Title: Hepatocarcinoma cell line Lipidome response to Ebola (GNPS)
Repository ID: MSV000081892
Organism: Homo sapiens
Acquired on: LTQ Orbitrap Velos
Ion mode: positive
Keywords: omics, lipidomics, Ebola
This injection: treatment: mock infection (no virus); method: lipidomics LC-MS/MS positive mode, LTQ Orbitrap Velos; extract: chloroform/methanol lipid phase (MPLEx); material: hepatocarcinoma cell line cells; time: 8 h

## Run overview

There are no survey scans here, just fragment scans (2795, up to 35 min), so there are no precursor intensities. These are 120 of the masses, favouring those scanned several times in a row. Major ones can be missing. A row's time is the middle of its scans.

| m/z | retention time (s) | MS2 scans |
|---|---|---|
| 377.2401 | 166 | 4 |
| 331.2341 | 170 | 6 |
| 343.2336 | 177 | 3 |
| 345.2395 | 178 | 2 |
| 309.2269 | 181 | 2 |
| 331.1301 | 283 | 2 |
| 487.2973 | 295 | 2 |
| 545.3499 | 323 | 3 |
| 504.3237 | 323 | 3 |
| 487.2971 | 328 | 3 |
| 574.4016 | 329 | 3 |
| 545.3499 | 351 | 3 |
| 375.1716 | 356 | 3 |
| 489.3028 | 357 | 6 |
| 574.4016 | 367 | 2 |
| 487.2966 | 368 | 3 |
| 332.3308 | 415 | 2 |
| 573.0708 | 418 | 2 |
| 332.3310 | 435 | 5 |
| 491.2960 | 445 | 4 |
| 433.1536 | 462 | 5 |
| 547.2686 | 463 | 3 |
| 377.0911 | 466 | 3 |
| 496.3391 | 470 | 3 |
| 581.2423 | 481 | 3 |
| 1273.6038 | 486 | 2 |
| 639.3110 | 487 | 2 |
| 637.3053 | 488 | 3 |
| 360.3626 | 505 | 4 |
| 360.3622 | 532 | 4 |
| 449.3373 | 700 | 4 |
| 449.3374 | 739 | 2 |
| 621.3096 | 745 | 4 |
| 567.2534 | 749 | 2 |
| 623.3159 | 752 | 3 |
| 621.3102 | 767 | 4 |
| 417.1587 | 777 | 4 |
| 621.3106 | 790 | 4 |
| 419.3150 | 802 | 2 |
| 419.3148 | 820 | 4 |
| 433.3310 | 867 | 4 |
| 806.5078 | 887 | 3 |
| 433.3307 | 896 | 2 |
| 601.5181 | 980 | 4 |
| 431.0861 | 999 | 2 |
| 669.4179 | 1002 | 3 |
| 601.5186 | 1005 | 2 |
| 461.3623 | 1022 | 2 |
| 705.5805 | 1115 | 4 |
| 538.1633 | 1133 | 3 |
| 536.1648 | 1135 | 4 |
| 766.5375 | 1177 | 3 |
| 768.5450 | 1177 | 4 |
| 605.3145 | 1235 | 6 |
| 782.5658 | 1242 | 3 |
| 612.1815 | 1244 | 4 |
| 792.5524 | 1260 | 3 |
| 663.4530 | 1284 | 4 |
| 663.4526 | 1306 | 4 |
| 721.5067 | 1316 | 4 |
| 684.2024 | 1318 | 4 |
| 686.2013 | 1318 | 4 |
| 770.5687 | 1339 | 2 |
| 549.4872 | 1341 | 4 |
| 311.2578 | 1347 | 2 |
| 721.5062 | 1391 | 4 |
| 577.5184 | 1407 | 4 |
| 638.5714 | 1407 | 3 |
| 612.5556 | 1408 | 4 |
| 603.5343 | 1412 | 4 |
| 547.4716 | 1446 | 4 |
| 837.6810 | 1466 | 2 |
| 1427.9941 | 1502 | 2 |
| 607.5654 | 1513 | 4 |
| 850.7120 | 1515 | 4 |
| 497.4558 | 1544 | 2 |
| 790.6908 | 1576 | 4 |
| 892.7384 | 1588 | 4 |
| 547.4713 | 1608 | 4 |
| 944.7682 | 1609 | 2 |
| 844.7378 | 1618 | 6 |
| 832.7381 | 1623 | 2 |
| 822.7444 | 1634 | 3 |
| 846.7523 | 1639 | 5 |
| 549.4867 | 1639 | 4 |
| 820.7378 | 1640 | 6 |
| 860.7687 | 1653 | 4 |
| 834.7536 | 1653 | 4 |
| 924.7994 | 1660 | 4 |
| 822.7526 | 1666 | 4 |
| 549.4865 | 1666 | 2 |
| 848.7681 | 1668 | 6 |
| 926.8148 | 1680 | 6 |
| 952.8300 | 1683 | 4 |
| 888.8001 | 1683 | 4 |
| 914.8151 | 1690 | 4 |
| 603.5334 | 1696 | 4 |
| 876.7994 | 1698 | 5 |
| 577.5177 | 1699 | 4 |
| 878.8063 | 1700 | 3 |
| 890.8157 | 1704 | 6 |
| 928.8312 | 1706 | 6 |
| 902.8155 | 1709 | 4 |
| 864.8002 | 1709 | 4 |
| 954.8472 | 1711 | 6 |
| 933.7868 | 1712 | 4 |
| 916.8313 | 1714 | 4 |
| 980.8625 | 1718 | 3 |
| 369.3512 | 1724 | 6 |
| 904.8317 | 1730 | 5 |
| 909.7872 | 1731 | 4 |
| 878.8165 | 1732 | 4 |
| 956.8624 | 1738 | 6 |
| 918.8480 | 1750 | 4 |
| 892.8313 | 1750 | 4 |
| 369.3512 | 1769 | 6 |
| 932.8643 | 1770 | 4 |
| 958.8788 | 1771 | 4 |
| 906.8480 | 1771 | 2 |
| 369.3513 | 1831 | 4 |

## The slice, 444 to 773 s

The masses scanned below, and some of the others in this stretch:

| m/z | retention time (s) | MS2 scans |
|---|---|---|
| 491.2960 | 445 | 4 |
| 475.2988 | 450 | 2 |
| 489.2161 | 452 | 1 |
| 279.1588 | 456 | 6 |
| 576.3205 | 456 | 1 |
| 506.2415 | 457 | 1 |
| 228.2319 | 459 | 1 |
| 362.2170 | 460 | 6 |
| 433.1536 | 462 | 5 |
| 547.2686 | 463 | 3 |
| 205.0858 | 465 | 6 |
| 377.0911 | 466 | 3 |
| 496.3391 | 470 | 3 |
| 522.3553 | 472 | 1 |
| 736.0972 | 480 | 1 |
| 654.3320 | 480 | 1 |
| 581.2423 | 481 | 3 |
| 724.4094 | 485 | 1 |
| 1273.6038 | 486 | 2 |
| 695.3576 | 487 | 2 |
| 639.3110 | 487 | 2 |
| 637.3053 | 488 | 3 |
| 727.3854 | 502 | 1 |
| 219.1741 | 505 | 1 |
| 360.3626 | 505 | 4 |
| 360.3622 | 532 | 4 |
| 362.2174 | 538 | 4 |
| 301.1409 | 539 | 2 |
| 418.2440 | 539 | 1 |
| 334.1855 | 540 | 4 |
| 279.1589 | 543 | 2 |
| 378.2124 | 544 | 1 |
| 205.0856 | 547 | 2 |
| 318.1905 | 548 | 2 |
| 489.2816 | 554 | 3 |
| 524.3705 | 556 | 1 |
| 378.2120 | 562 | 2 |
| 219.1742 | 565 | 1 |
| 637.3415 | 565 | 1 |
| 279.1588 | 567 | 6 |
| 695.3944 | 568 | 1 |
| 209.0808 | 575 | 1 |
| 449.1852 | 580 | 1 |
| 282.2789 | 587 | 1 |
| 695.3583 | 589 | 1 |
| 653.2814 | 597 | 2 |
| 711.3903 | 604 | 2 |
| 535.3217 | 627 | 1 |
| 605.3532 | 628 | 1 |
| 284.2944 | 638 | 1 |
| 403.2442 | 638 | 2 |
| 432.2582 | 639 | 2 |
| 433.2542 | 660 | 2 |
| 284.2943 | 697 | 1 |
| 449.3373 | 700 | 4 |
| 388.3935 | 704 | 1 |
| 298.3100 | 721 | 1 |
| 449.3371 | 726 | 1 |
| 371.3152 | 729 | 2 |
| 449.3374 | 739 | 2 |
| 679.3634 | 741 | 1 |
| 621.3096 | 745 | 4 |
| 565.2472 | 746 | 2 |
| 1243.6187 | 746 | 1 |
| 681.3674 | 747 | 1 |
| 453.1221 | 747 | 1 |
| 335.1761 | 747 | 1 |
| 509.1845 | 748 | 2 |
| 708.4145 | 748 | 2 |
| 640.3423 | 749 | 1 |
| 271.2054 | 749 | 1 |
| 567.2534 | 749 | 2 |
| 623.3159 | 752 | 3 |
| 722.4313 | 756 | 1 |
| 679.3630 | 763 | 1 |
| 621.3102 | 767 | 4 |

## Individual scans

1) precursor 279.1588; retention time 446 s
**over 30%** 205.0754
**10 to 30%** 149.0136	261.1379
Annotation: Ion formula C16H23O4+; adduct and structure open. This scan alone may not settle the call. Some main peaks are unassigned, so the spectrum may be mixed.

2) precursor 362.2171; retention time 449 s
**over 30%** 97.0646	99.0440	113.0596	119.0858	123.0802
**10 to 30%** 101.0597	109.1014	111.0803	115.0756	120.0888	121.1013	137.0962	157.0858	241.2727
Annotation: Ion formula probably C17H32NO7+. Confidence 0.59.
Peak formulas, by exact mass:
- 157.0858 C8H13O3+
- 137.0962 C9H13O+
- 123.0802 C8H11O+
- 121.1013 C9H13+
- 119.0858 C9H11+
- 115.0756 C6H11O2+
- 113.0596 C6H9O2+
- 111.0803 C7H11O+
- 109.1014 C8H13+
- 101.0597 C5H9O2+
- 99.0440 C5H7O2+
- 97.0646 C6H9O+

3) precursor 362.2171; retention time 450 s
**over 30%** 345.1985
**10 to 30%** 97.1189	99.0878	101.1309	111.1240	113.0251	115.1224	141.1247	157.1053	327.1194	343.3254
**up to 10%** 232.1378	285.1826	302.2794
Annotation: Ion formula C17H32NO7+; adduct and structure open. This scan alone may not settle the call. Some main peaks are unassigned, so the spectrum may be mixed.

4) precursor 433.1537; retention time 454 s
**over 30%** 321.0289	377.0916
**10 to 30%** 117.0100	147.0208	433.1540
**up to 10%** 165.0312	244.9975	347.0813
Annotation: Ion formula probably C19H31O7P2+. Confidence 0.54.
Structure candidates for C19H30O7P2 [M+H]+, most likely first:
- CC(C)(C)c1ccc(OP2(=O)OCC3(COP(=O)(O)C3)CO2)c(C(C)(C)C)c1 (in silico): 0.16
- something else: 0.84
Peak formulas, by exact mass:
- 433.1540 C19H31O7P2+ precursor
- 377.0916 C15H23O7P2+ (loss of C4H8)
- 347.0813 C14H21O6P2+ (loss of C5H10O)
- 321.0289 C11H15O7P2+
- 244.9975 C5H11O7P2+
- 165.0312 C5H10O4P+
- 147.0208 C5H8O3P+

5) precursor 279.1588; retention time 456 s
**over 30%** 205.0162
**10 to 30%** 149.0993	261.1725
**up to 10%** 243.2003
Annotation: Ion formula C16H23O4+; adduct and structure open. This scan alone may not settle the call. Some main peaks are unassigned, so the spectrum may be mixed.

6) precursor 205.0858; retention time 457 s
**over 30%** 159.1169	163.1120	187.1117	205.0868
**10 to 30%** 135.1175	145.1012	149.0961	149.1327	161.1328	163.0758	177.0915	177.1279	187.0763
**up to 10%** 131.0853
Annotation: Ion formula probably C12H13O3+. This scan alone may not settle the call.

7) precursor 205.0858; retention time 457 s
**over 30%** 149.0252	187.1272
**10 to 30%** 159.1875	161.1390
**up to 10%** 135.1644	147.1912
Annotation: Ion formula probably C12H13O3+. This scan alone may not settle the call. Some main peaks are unassigned, so the spectrum may be mixed.

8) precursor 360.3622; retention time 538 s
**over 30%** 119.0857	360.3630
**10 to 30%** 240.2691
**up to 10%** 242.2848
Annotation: Tentatively (4-ethylphenyl)methyl-dimethyl-tetradecylazanium, CCCCCCCCCCCCCC[N+](C)(C)Cc1ccc(CC)cc1 or a related isomer (C25H46N, [M]+). Confidence 0.62. Likely class: Benzene and substituted derivatives.
Peak formulas, by exact mass:
- 360.3630 C25H46N+ precursor
- 242.2848 C16H36N+
- 240.2691 C16H34N+
- 119.0857 C9H11+

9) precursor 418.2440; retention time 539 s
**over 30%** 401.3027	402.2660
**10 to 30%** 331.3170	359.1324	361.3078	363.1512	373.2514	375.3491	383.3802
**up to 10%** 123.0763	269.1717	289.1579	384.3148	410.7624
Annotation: Ion formula probably C20H36NO8+. This scan alone may not settle the call. Some main peaks are unassigned, so the spectrum may be mixed.

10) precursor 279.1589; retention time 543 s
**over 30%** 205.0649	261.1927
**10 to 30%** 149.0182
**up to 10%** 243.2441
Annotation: Ion formula C16H23O4+; adduct and structure open. This scan alone may not settle the call. Some main peaks are unassigned, so the spectrum may be mixed.

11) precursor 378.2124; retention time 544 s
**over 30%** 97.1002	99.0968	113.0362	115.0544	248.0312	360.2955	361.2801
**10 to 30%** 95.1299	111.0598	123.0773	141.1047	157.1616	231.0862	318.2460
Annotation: Low-mass fragments fit 115.0544 C9H7+. Formula: undetermined. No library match.

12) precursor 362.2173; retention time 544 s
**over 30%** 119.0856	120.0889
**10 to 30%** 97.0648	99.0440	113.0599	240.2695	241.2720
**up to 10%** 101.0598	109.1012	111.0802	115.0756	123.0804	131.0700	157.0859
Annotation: Ion formula probably C17H32NO7+. This spectrum alone may not be enough to confirm it. Confidence 0.51.
Peak formulas, by exact mass:
- 157.0859 C8H13O3+
- 131.0700 C6H11O3+
- 123.0804 C8H11O+
- 119.0856 C9H11+
- 115.0756 C6H11O2+
- 113.0599 C6H9O2+
- 111.0802 C7H11O+
- 109.1012 C8H13+
- 101.0598 C5H9O2+
- 99.0440 C5H7O2+
- 97.0648 C6H9O+

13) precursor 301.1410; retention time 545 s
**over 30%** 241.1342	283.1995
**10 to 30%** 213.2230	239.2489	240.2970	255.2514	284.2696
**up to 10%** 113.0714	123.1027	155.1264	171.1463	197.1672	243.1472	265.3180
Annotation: Ion formula C16H22NaO4+; adduct and structure open. Another ion of the same compound would help confirm this. Some main peaks are unassigned, so the spectrum may be mixed.

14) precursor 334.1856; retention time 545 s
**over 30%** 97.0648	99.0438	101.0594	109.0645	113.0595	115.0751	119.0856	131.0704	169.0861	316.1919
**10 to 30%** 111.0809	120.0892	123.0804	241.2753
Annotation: Ion C15H28NO7+, likely [M+NH4]+ of C15H24O7; structure open. This scan alone may not settle the call. Confidence 0.75.
Peak formulas, by exact mass:
- 169.0861 C9H13O3+
- 131.0704 C6H11O3+
- 123.0804 C8H11O+
- 119.0856 C9H11+
- 115.0751 C6H11O2+
- 113.0595 C6H9O2+
- 111.0809 C7H11O+
- 109.0645 C7H9O+
- 101.0594 C5H9O2+
- 99.0438 C5H7O2+
- 97.0648 C6H9O+

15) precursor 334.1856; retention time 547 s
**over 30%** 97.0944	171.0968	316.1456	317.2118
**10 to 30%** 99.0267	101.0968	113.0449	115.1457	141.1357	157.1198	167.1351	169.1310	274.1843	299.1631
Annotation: Ion formula C15H28NO7+; adduct and structure open. This scan alone may not settle the call. Some main peaks are unassigned, so the spectrum may be mixed.

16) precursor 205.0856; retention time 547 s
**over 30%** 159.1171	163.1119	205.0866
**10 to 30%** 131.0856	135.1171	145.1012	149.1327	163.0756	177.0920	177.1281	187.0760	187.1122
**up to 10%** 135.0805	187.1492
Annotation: Ion formula probably C12H13O3+. This scan alone may not settle the call.

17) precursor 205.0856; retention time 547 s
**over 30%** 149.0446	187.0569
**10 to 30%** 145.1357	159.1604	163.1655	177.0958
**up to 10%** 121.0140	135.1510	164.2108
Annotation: Likely siloxane background ion. Confidence 0.95.

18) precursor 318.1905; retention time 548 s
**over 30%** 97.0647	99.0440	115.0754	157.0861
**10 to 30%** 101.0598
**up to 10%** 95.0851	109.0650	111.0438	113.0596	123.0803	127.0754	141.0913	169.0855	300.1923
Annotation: Ion C15H28NO6+, likely [M+NH4]+ of C15H24O6; structure open. Confidence 0.87.
Structure candidates for C15H24O6 [M+NH4]+, most likely first:
- CC=COC1C(C2COC(C)(C)O2)OC2OC(C)(C)OC21: 0.11
- something else: 0.89
Peak formulas, by exact mass:
- 169.0855 C9H13O3+
- 157.0861 C8H13O3+
- 141.0913 C8H13O2+
- 127.0754 C7H11O2+
- 123.0803 C8H11O+
- 115.0754 C6H11O2+
- 113.0596 C6H9O2+
- 111.0438 C6H7O2+
- 109.0650 C7H9O+
- 101.0598 C5H9O2+
- 99.0440 C5H7O2+
- 97.0647 C6H9O+
- 95.0851 C7H11+

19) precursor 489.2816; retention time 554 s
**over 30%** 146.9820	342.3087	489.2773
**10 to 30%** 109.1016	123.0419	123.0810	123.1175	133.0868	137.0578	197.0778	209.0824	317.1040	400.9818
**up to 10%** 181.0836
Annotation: Ion formula probably C26H42NaO7+.

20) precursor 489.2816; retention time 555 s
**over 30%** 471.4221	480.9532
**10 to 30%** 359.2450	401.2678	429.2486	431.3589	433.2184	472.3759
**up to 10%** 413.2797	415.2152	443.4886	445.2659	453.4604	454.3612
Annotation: Ion formula probably C26H42NaO7+. This scan alone may not settle the call. Some main peaks are unassigned, so the spectrum may be mixed.

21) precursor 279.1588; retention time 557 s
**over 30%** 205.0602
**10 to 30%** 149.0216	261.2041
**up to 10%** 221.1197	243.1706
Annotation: Ion formula C16H23O4+; adduct and structure open. This scan alone may not settle the call. Some main peaks are unassigned, so the spectrum may be mixed.

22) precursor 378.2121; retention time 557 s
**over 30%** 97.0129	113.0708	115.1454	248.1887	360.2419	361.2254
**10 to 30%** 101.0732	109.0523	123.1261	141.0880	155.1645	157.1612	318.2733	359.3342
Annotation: Low-mass fragments fit 113.0708 C5H9N2O+. Formula: undetermined. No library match.

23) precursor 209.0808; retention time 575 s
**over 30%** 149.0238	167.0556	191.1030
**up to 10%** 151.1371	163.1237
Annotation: Ion formula probably C11H13O4+. Some main peaks are unassigned, so the spectrum may be mixed.

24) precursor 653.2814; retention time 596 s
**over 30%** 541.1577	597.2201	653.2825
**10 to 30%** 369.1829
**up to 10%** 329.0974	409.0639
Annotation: Ion C36H40F3N2O6+; neutral C36H39F3N2O6, RDBE 17; structure open.
Peak formulas, by exact mass:
- 653.2825 C36H40F3N2O6+ precursor
- 597.2201 C32H32F3N2O6+ (loss of C4H8)
- 541.1577 C28H24F3N2O6+

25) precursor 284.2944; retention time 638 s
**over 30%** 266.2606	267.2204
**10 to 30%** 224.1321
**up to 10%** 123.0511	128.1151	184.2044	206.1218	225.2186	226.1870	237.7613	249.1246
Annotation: Ion formula C18H38NO+; adduct and structure open. Confidence 0.97.

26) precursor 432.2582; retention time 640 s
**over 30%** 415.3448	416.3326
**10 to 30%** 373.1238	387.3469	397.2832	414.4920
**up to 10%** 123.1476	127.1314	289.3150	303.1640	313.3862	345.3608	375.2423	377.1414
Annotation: Ion formula probably C21H38NO8+. This scan alone may not settle the call. Some main peaks are unassigned, so the spectrum may be mixed.

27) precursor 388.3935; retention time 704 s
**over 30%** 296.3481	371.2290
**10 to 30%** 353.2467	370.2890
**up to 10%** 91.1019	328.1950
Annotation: Ion formula probably C27H50N+.

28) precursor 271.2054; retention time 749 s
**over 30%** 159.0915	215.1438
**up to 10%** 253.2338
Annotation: Precursor loses C4H8 to 215.1438. Formula: undetermined. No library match.

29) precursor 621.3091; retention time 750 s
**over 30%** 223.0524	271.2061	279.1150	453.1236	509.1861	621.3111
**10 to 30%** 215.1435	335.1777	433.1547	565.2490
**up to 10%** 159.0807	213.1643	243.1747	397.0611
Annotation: Ion C33H51O7P2+, likely [M+H]+ of C33H50O7P2; structure open. Confidence 0.96. Likely class: Benzene and substituted derivatives.
Peak formulas, by exact mass:
- 621.3111 C33H51O7P2+ precursor
- 565.2490 C29H43O7P2+ (loss of C4H8)
- 509.1861 C25H35O7P2+
- 453.1236 C21H27O7P2+
- 433.1547 C19H31O7P2+
- 397.0611 C17H19O7P2+
- 335.1777 C19H28O3P+
- 279.1150 C15H20O3P+
- 271.2061 C19H27O+
- 243.1747 C17H23O+
- 223.0524 C11H12O3P+
- 215.1435 C15H19O+
- 213.1643 C16H21+
- 159.0807 C11H11O+

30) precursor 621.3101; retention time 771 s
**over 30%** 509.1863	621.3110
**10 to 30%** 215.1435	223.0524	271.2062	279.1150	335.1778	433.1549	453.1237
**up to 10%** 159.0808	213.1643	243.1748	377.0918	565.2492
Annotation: Ion C33H51O7P2+, likely [M+H]+ of C33H50O7P2; structure open. Confidence 0.96. Likely class: Benzene and substituted derivatives.
Peak formulas, by exact mass:
- 621.3110 C33H51O7P2+ precursor
- 565.2492 C29H43O7P2+ (loss of C4H8)
- 509.1863 C25H35O7P2+
- 453.1237 C21H27O7P2+
- 433.1549 C19H31O7P2+
- 377.0918 C15H23O7P2+
- 335.1778 C19H28O3P+
- 279.1150 C15H20O3P+
- 271.2062 C19H27O+
- 243.1748 C17H23O+
- 223.0524 C11H12O3P+
- 215.1435 C15H19O+
- 213.1643 C16H21+
- 159.0808 C11H11O+

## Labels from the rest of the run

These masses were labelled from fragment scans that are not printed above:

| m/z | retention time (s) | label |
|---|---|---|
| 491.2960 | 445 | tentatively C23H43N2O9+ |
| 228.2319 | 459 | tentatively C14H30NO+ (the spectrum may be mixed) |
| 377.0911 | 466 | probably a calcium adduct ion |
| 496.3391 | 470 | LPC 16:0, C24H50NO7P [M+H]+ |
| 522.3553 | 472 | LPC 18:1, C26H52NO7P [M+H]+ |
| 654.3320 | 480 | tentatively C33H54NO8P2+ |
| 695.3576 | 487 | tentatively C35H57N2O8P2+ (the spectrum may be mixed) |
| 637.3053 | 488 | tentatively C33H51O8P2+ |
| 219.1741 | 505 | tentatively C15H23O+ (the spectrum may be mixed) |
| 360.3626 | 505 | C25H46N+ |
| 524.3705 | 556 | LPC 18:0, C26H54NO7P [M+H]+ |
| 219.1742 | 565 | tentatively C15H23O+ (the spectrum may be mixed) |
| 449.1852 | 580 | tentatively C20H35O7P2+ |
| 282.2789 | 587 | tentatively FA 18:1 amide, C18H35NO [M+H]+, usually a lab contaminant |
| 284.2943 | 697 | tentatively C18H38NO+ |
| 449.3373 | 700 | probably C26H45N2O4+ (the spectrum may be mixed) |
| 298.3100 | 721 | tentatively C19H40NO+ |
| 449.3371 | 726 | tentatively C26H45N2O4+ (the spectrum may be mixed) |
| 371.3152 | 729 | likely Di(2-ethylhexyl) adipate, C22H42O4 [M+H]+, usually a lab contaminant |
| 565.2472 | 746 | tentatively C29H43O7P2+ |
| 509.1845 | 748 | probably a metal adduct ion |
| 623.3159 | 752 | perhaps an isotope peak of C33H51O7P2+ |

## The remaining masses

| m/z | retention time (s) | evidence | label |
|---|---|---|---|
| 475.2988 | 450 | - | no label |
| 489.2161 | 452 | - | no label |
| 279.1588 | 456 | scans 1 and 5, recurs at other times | probably C16H23O4+ (the spectrum may be mixed) (perhaps background, or a peak's tail) |
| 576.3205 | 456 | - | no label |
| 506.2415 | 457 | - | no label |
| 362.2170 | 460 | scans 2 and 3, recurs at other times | tentatively C17H32NO7+ (perhaps background, or a peak's tail) |
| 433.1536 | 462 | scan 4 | tentatively C19H31O7P2+ |
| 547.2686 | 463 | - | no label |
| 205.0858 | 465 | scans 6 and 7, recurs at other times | tentatively C12H13O3+ (perhaps background, or a peak's tail) |
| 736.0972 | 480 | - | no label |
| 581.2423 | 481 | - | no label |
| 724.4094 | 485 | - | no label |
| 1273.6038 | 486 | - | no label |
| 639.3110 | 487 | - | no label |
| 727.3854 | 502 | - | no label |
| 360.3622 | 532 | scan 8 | tentatively (4-ethylphenyl)methyl-dimethyl-tetradecylazanium or an isomer, C25H46N [M]+, usually a lab contaminant |
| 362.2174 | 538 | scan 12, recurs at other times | tentatively C17H32NO7+ (perhaps background, or a peak's tail) |
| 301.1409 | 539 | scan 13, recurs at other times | probably C16H22NaO4+ (the spectrum may be mixed) (perhaps background, or a peak's tail) |
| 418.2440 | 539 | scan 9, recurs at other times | tentatively C20H36NO8+ (the spectrum may be mixed) (perhaps background, or a peak's tail) |
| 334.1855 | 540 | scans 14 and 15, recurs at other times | probably C15H24O7 [M+NH4]+ (perhaps background, or a peak's tail) |
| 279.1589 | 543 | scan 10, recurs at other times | probably C16H23O4+ (the spectrum may be mixed) (perhaps background, or a peak's tail) |
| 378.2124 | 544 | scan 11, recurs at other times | no label (perhaps background, or a peak's tail) |
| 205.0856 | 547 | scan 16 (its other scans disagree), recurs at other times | tentatively C12H13O3+ (perhaps background, or a peak's tail) |
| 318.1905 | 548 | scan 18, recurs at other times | probably C15H24O6 [M+NH4]+ (perhaps background, or a peak's tail) |
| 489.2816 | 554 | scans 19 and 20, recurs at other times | tentatively C26H42NaO7+ (perhaps background, or a peak's tail) |
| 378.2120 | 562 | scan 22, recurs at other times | no label (perhaps background, or a peak's tail) |
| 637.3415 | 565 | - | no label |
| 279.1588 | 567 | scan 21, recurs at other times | probably C16H23O4+ (the spectrum may be mixed) (perhaps background, or a peak's tail) |
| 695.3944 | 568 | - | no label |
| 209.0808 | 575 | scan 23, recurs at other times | tentatively C11H13O4+ (the spectrum may be mixed) (perhaps background, or a peak's tail) |
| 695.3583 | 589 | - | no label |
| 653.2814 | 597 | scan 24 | C36H40F3N2O6+ |
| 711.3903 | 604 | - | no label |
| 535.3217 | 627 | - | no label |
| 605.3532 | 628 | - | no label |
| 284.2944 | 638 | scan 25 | C18H38NO+ |
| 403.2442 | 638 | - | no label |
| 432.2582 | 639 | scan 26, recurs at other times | tentatively C21H38NO8+ (the spectrum may be mixed) (perhaps background, or a peak's tail) |
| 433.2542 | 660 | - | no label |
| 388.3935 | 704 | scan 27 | tentatively C27H50N+ |
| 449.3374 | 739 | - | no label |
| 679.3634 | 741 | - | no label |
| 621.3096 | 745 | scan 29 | probably C33H50O7P2 [M+H]+ |
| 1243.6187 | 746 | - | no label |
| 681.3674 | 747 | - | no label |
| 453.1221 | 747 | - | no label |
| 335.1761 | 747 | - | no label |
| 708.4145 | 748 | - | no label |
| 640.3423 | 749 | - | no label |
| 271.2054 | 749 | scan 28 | no label |
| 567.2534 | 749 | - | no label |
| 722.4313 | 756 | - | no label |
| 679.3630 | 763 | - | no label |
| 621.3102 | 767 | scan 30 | probably C33H50O7P2 [M+H]+ |